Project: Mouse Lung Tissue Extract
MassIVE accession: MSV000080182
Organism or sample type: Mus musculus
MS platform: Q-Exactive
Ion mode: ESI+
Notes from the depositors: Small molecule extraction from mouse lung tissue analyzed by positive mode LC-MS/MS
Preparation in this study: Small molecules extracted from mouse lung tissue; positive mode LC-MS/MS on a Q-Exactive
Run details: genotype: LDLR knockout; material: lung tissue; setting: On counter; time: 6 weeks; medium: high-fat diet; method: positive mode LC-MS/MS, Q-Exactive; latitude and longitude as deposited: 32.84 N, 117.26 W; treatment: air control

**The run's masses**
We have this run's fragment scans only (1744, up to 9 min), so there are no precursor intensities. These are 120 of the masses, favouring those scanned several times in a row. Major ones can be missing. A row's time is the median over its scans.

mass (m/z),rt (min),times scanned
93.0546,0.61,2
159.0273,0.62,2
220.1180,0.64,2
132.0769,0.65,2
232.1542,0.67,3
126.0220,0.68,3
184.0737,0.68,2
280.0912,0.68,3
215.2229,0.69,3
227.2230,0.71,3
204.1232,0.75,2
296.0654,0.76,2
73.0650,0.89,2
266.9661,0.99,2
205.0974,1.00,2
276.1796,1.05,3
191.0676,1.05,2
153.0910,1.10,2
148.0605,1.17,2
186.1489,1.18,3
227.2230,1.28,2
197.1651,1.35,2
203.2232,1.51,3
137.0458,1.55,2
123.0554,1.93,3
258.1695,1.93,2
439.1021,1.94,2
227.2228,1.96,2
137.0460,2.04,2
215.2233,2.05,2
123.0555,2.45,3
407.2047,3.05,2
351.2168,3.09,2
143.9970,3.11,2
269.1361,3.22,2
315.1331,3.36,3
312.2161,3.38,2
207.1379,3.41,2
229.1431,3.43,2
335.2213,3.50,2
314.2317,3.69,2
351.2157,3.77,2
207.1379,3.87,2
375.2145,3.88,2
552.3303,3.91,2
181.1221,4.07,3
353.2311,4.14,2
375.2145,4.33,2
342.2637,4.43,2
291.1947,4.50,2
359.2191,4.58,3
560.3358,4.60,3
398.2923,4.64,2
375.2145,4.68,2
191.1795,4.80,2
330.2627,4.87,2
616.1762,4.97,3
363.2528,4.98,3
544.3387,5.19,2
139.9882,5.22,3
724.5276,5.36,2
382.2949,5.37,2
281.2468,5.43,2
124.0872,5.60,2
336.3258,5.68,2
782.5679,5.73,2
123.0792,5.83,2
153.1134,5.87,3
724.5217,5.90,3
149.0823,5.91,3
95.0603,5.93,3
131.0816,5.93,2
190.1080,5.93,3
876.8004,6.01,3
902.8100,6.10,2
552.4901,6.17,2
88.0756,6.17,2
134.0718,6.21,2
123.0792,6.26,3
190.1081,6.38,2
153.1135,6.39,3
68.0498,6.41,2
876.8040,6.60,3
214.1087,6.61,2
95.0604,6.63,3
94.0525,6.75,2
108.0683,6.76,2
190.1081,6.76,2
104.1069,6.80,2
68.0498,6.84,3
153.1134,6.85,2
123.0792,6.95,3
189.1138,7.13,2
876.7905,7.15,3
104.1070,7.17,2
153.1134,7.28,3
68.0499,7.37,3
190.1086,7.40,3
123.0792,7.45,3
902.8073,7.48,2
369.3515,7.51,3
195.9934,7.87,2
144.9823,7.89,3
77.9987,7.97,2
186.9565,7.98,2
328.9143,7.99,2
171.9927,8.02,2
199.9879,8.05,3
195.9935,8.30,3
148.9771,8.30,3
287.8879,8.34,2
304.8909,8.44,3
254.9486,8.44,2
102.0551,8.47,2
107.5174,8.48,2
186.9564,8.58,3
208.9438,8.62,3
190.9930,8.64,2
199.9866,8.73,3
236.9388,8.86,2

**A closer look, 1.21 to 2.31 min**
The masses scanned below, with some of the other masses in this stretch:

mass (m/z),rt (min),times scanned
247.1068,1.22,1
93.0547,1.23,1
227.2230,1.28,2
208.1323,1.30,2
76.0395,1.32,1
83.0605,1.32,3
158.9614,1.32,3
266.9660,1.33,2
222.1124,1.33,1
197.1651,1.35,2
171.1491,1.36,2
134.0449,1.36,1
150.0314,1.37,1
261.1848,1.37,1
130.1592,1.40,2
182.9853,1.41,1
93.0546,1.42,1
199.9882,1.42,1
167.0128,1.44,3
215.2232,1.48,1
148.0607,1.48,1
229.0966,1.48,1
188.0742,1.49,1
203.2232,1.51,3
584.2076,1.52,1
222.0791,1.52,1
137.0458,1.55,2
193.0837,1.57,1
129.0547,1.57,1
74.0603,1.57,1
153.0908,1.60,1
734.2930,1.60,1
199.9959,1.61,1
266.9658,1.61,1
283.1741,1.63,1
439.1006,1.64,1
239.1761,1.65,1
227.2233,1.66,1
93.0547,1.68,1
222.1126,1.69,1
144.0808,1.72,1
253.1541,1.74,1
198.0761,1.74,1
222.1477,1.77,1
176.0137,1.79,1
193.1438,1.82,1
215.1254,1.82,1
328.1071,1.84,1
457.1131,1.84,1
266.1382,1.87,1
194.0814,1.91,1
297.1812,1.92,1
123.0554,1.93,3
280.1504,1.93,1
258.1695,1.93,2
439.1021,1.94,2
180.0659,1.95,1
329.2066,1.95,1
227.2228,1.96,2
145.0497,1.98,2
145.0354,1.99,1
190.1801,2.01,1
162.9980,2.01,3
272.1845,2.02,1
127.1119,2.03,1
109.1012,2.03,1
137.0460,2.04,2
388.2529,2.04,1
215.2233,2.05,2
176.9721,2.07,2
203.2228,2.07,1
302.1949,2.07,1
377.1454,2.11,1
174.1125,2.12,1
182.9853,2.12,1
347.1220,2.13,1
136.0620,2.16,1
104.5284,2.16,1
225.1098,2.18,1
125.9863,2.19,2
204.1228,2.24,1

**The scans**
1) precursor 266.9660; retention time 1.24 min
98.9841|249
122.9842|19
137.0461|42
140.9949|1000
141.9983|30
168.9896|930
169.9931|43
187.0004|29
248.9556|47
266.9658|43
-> Likely 2,3-Bisphosphoglyceric acid, O=C(O)C(COP(=O)(O)O)OP(=O)(O)O (C3H8O10P2, [M+H]+). Class: Organic phosphonic acids and derivatives.
Chance of each structure for C3H8O10P2 [M+H]+: 2,3-Bisphosphoglyceric acid, O=C(O)C(COP(=O)(O)O)OP(=O)(O)O: 0.77; 1,3-Bisphosphoglyceric acid, O=C(OP(=O)(O)O)C(O)COP(=O)(O)O: 0.09; (1,2-dihydroxy-3-oxo-3-phosphonooxypropyl)phosphonic acid, O=C(OP(=O)(O)O)C(O)C(O)P(=O)(O)O: 0.03; other: 0.11
Assigned peaks: 98.9841 H4O4P+ loss of C3H5O6P; 140.9949 C2H6O5P+ loss of CH3O5P; 168.9896 C3H6O6P+ loss of H3PO4; 248.9556 C3H7O9P2+ loss of H2O; 266.9658 C3H9O10P2+ (precursor)

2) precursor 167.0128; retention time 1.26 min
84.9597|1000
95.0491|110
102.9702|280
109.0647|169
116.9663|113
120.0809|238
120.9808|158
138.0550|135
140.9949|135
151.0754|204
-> Reads as inorganic or metal-containing ion. A better scan would help confirm this.

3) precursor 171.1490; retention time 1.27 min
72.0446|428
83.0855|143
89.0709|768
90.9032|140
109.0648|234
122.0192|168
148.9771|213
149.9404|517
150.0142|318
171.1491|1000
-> C9H19N2O+; most likely C9H18N2O as [M+H]+. No structure assigned.

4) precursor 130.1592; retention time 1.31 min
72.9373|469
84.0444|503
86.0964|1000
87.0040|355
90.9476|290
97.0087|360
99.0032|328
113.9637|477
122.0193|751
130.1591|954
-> Ion formula probably C8H20N+. A better scan would help confirm this. Much of the strong signal is not assigned to this ion.

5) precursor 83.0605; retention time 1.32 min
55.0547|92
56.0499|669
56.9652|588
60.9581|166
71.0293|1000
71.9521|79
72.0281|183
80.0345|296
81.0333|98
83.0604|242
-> Precursor loses HCN to 56.0499. Fragments with one fitting formula: 56.0499 C3H6N+, 55.0547 C4H7+. Formula: undetermined. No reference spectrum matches.

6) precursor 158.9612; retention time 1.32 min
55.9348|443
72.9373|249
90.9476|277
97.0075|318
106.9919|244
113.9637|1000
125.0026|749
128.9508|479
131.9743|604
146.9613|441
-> Reads as inorganic or metal-containing ion.

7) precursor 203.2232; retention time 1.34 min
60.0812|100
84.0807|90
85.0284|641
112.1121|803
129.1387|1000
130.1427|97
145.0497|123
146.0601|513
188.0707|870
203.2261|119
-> Likely Spermine, NCCCNCCCCNCCCN (C10H26N4, [M+H]+). Much of the strong signal is not assigned to this ion.

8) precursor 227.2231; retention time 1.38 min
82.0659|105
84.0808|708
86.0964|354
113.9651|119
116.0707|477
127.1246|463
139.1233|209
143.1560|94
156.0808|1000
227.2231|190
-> Ion formula probably C12H27N4+. The call may need more than this one scan. Much of the strong signal is not assigned to this ion.

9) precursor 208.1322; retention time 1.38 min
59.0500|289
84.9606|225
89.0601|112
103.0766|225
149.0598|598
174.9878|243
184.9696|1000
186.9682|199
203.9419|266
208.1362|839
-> Precursor loses C3H9N to 149.0598. Fragments with one fitting formula: 103.0766 C5H11O2+, 89.0601 C4H9O2+, 59.0500 C3H7O+. Formula: undetermined. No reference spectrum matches.

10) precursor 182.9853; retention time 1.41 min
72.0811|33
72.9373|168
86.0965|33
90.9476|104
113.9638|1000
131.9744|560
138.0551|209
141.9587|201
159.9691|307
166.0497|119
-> Reads as inorganic or metal-containing ion.

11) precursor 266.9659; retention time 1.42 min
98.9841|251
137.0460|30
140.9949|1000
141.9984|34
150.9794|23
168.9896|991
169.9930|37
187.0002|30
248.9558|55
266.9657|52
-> Likely 2,3-Bisphosphoglyceric acid, O=C(O)C(COP(=O)(O)O)OP(=O)(O)O (C3H8O10P2, [M+H]+). Class: Organic phosphonic acids and derivatives.
Chance of each structure for C3H8O10P2 [M+H]+: 2,3-Bisphosphoglyceric acid, O=C(O)C(COP(=O)(O)O)OP(=O)(O)O: 0.76; 1,3-Bisphosphoglyceric acid, O=C(OP(=O)(O)O)C(O)COP(=O)(O)O: 0.09; (1,2-dihydroxy-3-oxo-3-phosphonooxypropyl)phosphonic acid, O=C(OP(=O)(O)O)C(O)C(O)P(=O)(O)O: 0.03; other: 0.12
Assigned peaks: 98.9841 H4O4P+ loss of C3H5O6P; 140.9949 C2H6O5P+ loss of CH3O5P; 168.9896 C3H6O6P+ loss of H3PO4; 248.9558 C3H7O9P2+ loss of H2O; 266.9657 C3H9O10P2+ (precursor)

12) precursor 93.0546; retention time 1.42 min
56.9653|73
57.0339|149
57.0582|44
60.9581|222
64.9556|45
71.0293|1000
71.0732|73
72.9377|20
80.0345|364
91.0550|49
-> Composition C3H9O3+; not identified further. Much of the strong signal is not assigned to this ion.

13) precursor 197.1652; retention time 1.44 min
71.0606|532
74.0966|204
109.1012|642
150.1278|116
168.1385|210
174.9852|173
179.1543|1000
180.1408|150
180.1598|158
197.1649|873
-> Composition C11H21N2O+; not identified further.
Assigned peaks: 71.0606 C3H7N2+ loss of C8H14O; 74.0966 C4H12N+ loss of C7H9NO; 109.1012 C8H13+ loss of C3H8N2O; 150.1278 C10H16N+ loss of CH5NO; 168.1385 C10H18NO+ loss of CH3N; 179.1543 C11H19N2+ loss of H2O; 197.1649 C11H21N2O+ (precursor)

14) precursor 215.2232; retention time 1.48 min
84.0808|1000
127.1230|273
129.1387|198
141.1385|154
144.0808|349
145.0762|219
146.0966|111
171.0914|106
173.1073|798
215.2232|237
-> C11H27N4+; most likely C11H26N4 as [M+H]+. No structure assigned. Class: Organonitrogen compounds.
Chance of each structure for C11H26N4 [M+H]+: C=NCCCNCCCCNCCCN: 0.24; CC(=N)CCNCCCCNCCCN (in silico): 0.03; other: 0.73
Assigned peaks: 84.0808 C5H10N+ loss of C6H17N3; 127.1230 C7H15N2+ loss of C4H12N2; 129.1387 C7H17N2+ loss of C4H10N2; 141.1385 C8H17N2+ loss of C3H10N2; 215.2232 C11H27N4+ (precursor)

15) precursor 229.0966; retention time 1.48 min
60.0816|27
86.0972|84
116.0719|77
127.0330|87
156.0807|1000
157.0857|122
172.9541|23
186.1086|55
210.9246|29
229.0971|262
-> C13H13N2O2+; most likely C13H12N2O2 as [M+H]+. No structure assigned.
Chance of each structure for C13H12N2O2 [M+H]+: 1,2,3,4-tetrahydroazepino[4,5-b]indole-2-carboxylic acid, O=C(O)C1CC2=c3ccccc3=NC2=CCN1: 0.10; CC1=NC(C(=O)O)Cc2c1[nH]c1ccccc21: 0.05; O=C(O)C1Cc2nc3ccccc3cc2CN1 (in silico): 0.03; other: 0.82
Assigned peaks: 156.0807 C11H10N+ loss of C2H3NO2; 229.0971 C13H13N2O2+ (precursor)

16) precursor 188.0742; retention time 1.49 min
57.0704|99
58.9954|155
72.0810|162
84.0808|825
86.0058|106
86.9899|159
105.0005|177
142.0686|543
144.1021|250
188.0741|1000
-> Composition C8H14NO2S+; not identified further. Class: Carboxylic acids and derivatives.
Assigned peaks: 57.0704 C4H9+ loss of C4H5NO2S; 58.9954 C2H3S+ loss of C6H11NO2; 72.0810 C4H10N+ loss of C4H4O2S; 84.0808 C5H10N+ loss of C3H4O2S; 86.0058 C3H4NS+ loss of C5H10O2; 86.9899 C3H3OS+ loss of C5H11NO; 105.0005 C3H5O2S+ loss of C5H9N; 142.0686 C7H12NS+ loss of CH2O2; 144.1021 C7H14NO2+ loss of CS; 188.0741 C8H14NO2S+ (precursor)

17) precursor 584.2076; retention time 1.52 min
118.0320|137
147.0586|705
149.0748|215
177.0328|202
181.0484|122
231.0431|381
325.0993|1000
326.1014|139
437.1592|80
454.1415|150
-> C21H38N5O10S2+; most likely C21H37N5O10S2 as [M+H]+. No structure assigned. Class: Carboxylic acids and derivatives.
Chance of each structure for C21H37N5O10S2 [M+H]+: CC(C)(CO)C(O)C(=O)NCCC(=O)NCCSSCC(NC(=O)CCC(N)C(=O)O)C(=O)NCC(=O)O (in silico): 0.20; other: 0.80
Assigned peaks: 118.0320 C4H8NOS+; 147.0586 C5H11N2OS+; 149.0748 C5H13N2OS+

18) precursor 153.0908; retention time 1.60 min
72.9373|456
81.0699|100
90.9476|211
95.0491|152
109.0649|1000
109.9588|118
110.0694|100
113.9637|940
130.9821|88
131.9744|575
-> Ion formula probably C9H13O2+. The call may need more than this one scan. Much of the strong signal is not assigned to this ion.

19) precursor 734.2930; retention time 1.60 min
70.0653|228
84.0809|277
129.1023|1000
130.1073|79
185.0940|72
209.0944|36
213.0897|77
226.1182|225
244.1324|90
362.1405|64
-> Fragments with one fitting formula: 84.0809 C5H10N+, 70.0653 C4H8N+. Often a marker: 84.0809 (lysine or pipecolate immonium), 70.0653 (proline immonium); isomers are possible. Formula: undetermined. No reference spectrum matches.

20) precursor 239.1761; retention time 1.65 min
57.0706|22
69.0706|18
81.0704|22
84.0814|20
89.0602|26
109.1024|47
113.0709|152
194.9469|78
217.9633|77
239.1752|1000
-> Fragments with one fitting formula: 113.0709 C5H9N2O+, 109.1024 C8H13+, 89.0602 C4H9O2+, 84.0814 C5H10N+, 81.0704 C6H9+, 69.0706 C5H9+, 57.0706 C4H9+. Often a marker: 89.0602 (polyethylene glycol unit); isomers are possible. Formula: undetermined. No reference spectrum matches.

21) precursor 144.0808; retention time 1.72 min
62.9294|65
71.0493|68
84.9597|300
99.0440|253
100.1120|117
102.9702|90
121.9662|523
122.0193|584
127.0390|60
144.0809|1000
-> Ion formula probably C10H10N+. The call may need more than this one scan. Much of the strong signal is not assigned to this ion.

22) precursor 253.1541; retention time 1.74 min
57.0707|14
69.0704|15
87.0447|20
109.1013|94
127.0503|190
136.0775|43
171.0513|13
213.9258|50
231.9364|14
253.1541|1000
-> Fragments with one fitting formula: 109.1013 C8H13+, 87.0447 C4H7O2+, 69.0704 C5H9+, 57.0707 C4H9+. Candidate ion formulas, none certain: C13H21N2O3+ 0.47. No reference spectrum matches.

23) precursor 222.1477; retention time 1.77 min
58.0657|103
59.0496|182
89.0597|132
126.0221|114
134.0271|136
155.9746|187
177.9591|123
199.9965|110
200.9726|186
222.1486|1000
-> Ion formula probably C13H20NO2+. The call may need more than this one scan.

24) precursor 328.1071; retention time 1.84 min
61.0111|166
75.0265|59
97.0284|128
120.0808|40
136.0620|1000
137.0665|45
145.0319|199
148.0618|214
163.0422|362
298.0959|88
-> Ion formula probably C12H18N5O4S+.
Chance of each structure for C12H17N5O4S [M+H]+: Nc1ncnc2c1ncn2C1OC(CSCCO)C(O)C1O: 0.34; Nc1ncnc2c1ncn2C1OC(CO)C(O)C1OCCS: 0.03; other: 0.63
Assigned peaks: 61.0111 C2H5S+; 75.0265 C3H7S+; 97.0284 C5H5O2+; 120.0808 C8H10N+; 136.0620 C5H6N5+ loss of C7H12O4S; 145.0319 C6H9O2S+ loss of C6H9N5O2; 148.0618 C6H6N5+ loss of C6H12O4S; 163.0422 C6H11O3S+ loss of C6H7N5O; 298.0959 C11H16N5O3S+ loss of CH2O

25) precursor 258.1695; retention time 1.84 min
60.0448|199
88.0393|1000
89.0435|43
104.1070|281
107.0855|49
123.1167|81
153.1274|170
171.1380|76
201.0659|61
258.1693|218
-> Ion formula probably C13H24NO4+. Class: Carboxylic acids and derivatives.
Assigned peaks: 60.0448 C2H6NO+ loss of C11H18O3; 88.0393 C3H6NO2+ loss of C10H18O2; 104.1070 C5H14NO+ loss of C8H10O3; 107.0855 C8H11+ loss of C5H13NO4; 123.1167 C9H15+ loss of C4H9NO4; 153.1274 C10H17O+ loss of C3H7NO3; 171.1380 C10H19O2+ loss of C3H5NO2; 258.1693 C13H24NO4+ (precursor)

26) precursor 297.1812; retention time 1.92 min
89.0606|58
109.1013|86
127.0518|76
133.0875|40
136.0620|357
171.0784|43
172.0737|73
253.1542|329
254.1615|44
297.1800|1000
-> Fragments with one fitting formula: 109.1013 C8H13+, 89.0606 C4H9O2+. Often a marker: 89.0606 (polyethylene glycol unit); isomers are possible. Candidate ion formulas, none certain: C15H25N2O4+ 0.37. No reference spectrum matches.

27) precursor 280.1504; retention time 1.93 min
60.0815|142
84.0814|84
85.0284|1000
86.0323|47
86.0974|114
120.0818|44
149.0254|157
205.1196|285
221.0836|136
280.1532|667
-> Precursor loses C2H5NO2 to 205.1196. Fragments with one fitting formula: 86.0974 C5H12N+, 85.0284 C4H5O2+, 84.0814 C5H10N+, 60.0815 C3H10N+. Often a marker: 85.0284 (the acylcarnitine marker); isomers are possible. Formula: undetermined. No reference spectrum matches.

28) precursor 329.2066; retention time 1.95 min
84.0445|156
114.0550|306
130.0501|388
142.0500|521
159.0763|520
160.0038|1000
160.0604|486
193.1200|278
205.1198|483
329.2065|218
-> Fragments with one fitting formula: 142.0500 C6H8NO3+, 130.0501 C5H8NO3+, 114.0550 C5H8NO2+, 84.0445 C4H6NO+. Often a marker: 84.0445 (glutamate or glutamine fragment); isomers are possible. Formula: undetermined. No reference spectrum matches.

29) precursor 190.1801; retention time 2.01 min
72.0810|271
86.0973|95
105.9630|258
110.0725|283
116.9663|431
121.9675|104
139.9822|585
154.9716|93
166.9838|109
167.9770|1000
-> Ion formula probably C10H24NO2+. Much of the strong signal is not assigned to this ion.

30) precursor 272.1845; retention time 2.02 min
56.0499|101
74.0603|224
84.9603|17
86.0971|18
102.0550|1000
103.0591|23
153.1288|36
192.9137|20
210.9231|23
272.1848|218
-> [M+H]+ of C14H25NO4; probably 3-hydroxy-C10-homoserine lactone, CCCCCCCC(O)CC(=O)NC1CCOC1=O or a near isomer. Class: Carboxylic acids and derivatives.
Chance of each structure for C14H25NO4 [M+H]+: 3-hydroxy-C10-homoserine lactone, CCCCCCCC(O)CC(=O)NC1CCOC1=O: 0.46; CCCCCCC(O)CCC(=O)NC1CCOC1=O (in silico): 0.07; other: 0.47
Assigned peaks: 56.0499 C3H6N+; 74.0603 C3H8NO+ loss of C11H18O3; 102.0550 C4H8NO2+ loss of C10H18O2; 272.1848 C14H26NO4+ (precursor)

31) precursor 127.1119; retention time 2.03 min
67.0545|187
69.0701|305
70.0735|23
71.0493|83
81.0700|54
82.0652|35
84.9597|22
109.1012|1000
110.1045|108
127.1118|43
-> Composition C8H15O+; not identified further.
Chance of each structure for C8H14O [M+H]+: sulcatone, CC(=O)CCC=C(C)C: 0.17; 5-Octen-2-one, CCC=CCCC(C)=O: 0.05; 5-Methyl-5-hepten-2-one, CC=C(C)CCC(C)=O: 0.05; other: 0.73
Assigned peaks: 67.0545 C5H7+ loss of C3H8O; 69.0701 C5H9+ loss of C3H6O; 71.0493 C4H7O+ loss of C4H8; 81.0700 C6H9+ loss of C2H6O; 109.1012 C8H13+ loss of H2O; 127.1118 C8H15O+ (precursor)

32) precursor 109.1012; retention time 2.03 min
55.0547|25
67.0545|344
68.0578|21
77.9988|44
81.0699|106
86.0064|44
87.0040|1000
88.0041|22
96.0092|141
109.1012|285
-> Composition C8H13+; not identified further. Much of the strong signal is not assigned to this ion.

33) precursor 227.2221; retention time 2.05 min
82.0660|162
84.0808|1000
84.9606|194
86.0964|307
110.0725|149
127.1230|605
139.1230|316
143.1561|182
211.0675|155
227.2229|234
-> C12H27N4+; most likely C12H26N4 as [M+H]+. No structure assigned. A better scan would help confirm this.
Chance of each structure for C12H26N4 [M+H]+: 1,5,9,13-tetrazacyclohexadec-13-ene, C1=NCCCNCCCNCCCNCC1: 0.22; 2-[4-(1,3-diazinan-2-yl)butyl]-1,3-diazinane, C1CNC(CCCCC2NCCCN2)NC1: 0.05; 1,4,8,11-tetrazabicyclo[6.6.2]hexadecane, C1CNCCN2CCCNCCN(C1)CC2: 0.04; 1-[4-(1,3-diazinan-2-yl)butyl]-1,3-diazinane, C1CNC(CCCCN2CCCNC2)NC1: 0.03; other: 0.66
Assigned peaks: 82.0660 C5H8N+ loss of C7H19N3; 84.0808 C5H10N+ loss of C7H17N3; 86.0964 C5H12N+ loss of C7H15N3; 110.0725 C5H8N3+; 127.1230 C7H15N2+ loss of C5H12N2; 139.1230 C8H15N2+ loss of C4H12N2; 227.2229 C12H27N4+ (precursor)

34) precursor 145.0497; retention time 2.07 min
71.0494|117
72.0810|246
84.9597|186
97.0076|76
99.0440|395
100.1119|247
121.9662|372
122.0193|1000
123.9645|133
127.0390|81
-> Composition C6H9O4+; not identified further. Much of the strong signal is not assigned to this ion.

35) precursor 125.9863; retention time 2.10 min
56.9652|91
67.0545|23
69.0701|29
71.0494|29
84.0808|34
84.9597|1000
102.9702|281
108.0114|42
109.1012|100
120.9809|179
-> Reads as calcium adduct ion (CaC3H4NO2+).

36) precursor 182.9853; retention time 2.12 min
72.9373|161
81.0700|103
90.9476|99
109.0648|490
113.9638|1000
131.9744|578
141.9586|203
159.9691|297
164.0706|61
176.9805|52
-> Reads as inorganic or metal-containing ion.

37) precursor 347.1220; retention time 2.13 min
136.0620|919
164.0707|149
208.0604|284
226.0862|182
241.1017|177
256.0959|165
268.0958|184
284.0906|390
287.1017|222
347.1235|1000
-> Precursor loses C2H4O2 to 287.1017. Formula: undetermined. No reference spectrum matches.

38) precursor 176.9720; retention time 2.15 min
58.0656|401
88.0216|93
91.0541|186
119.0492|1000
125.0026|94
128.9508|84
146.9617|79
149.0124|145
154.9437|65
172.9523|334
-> Formula: undetermined. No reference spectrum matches.

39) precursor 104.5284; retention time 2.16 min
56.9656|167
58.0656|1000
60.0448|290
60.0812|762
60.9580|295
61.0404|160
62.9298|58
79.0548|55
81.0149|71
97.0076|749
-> Formula: undetermined. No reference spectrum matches.

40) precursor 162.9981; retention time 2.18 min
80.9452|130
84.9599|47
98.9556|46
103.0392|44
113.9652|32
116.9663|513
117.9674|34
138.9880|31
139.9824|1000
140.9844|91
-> Reads as inorganic or metal-containing ion.

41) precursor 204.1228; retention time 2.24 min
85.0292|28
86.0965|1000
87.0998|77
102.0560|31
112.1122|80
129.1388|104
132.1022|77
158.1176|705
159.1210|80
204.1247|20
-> Composition C9H18NO4+; not identified further. Class: Carboxylic acids and derivatives.
Assigned peaks: 86.0965 C5H12N+ loss of C4H6O4; 112.1122 C7H14N+ loss of C2H4O4; 132.1022 C6H14NO2+ loss of C3H4O2; 158.1176 C8H16NO2+ loss of CH2O2; 204.1247 C9H18NO4+ (precursor)

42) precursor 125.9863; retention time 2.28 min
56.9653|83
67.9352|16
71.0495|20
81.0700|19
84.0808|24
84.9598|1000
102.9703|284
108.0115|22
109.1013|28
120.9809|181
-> Reads as calcium adduct ion (CaC3H4NO2+).

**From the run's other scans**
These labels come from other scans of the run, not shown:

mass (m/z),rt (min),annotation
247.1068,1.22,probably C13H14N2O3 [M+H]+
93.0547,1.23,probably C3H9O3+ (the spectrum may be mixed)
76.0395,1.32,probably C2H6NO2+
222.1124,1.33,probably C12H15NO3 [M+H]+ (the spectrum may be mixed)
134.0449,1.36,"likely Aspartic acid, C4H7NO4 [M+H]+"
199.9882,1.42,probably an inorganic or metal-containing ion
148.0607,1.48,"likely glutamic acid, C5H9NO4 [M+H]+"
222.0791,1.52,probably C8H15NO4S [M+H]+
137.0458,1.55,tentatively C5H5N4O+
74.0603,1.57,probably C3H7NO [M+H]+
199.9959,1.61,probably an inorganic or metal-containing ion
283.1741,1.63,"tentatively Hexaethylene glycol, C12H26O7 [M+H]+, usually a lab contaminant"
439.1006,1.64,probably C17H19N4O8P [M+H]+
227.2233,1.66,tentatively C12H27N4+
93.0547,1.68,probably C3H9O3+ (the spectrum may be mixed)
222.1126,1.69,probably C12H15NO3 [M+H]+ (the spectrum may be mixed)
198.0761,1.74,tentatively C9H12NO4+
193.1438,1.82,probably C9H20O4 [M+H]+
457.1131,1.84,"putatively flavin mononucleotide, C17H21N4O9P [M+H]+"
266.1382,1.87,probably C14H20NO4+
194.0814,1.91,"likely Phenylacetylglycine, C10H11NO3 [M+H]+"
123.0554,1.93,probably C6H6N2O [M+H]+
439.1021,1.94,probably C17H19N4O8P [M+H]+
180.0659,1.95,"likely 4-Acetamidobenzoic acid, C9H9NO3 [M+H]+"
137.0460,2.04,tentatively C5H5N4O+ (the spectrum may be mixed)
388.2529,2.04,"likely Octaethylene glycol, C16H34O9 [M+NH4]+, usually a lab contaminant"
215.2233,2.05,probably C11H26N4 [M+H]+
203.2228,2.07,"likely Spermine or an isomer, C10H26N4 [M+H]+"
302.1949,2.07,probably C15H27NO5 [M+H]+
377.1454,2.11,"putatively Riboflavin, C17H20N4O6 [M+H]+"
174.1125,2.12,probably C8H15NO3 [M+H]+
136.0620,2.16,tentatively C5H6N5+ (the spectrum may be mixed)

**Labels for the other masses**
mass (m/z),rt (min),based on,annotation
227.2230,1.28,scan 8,tentatively C12H27N4+ (the spectrum may be mixed)
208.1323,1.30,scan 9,not assigned
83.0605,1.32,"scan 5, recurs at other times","not assigned (perhaps background, or a peak's tail)"
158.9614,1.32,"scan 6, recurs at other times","probably an inorganic or metal-containing ion (perhaps background, or a peak's tail)"
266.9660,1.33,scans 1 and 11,"likely 2,3-Bisphosphoglyceric acid, C3H8O10P2 [M+H]+"
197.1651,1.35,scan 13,C11H21N2O+
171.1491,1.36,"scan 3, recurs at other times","probably C9H18N2O [M+H]+ (perhaps background, or a peak's tail)"
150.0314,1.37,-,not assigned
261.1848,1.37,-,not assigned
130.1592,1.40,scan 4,tentatively C8H20N+ (the spectrum may be mixed)
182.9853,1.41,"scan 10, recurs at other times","probably an inorganic or metal-containing ion (perhaps background, or a peak's tail)"
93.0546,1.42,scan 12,probably C3H9O3+ (the spectrum may be mixed)
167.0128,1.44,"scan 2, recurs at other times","probably an inorganic or metal-containing ion (perhaps background, or a peak's tail)"
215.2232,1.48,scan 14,probably C11H26N4 [M+H]+
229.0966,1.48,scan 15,probably C13H12N2O2 [M+H]+
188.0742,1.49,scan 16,C8H14NO2S+
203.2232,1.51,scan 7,"likely Spermine, C10H26N4 [M+H]+ (the spectrum may be mixed)"
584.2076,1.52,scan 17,probably C21H37N5O10S2 [M+H]+
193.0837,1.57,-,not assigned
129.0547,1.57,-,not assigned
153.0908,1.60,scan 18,tentatively C9H13O2+ (the spectrum may be mixed)
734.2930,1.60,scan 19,not assigned
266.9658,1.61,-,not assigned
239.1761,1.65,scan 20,not assigned
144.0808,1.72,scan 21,tentatively C10H10N+ (the spectrum may be mixed)
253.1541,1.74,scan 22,not assigned
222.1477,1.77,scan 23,tentatively C13H20NO2+
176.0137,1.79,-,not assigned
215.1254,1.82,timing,probably [M+Na]+ of the molecule that gives 193.1438 (C9H20O4)
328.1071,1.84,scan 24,tentatively C12H18N5O4S+
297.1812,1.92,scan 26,not assigned
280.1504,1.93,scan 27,not assigned
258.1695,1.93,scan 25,tentatively C13H24NO4+
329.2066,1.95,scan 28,not assigned
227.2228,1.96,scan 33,probably C12H26N4 [M+H]+
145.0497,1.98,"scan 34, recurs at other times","probably C6H9O4+ (the spectrum may be mixed) (perhaps background, or a peak's tail)"
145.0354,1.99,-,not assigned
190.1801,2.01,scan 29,tentatively C10H24NO2+ (the spectrum may be mixed)
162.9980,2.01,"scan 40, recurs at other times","probably an inorganic or metal-containing ion (perhaps background, or a peak's tail)"
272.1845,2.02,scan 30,"likely 3-hydroxy-C10-homoserine lactone or an isomer, C14H25NO4 [M+H]+"
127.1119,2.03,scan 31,C8H15O+
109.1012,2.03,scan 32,probably C8H13+ (the spectrum may be mixed)
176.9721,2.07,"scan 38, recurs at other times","not assigned (perhaps background, or a peak's tail)"
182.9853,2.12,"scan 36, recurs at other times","probably an inorganic or metal-containing ion (perhaps background, or a peak's tail)"
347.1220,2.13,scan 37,not assigned
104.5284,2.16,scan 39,not assigned
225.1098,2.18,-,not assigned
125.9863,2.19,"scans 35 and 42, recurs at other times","probably a calcium adduct ion (perhaps background, or a peak's tail)"
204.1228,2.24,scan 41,C9H18NO4+

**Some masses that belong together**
- At 1.82 min, 2 masses probably come from one molecule, C9H20O4: 193.1438 [M+H]+ and 215.1254 [M+Na]+.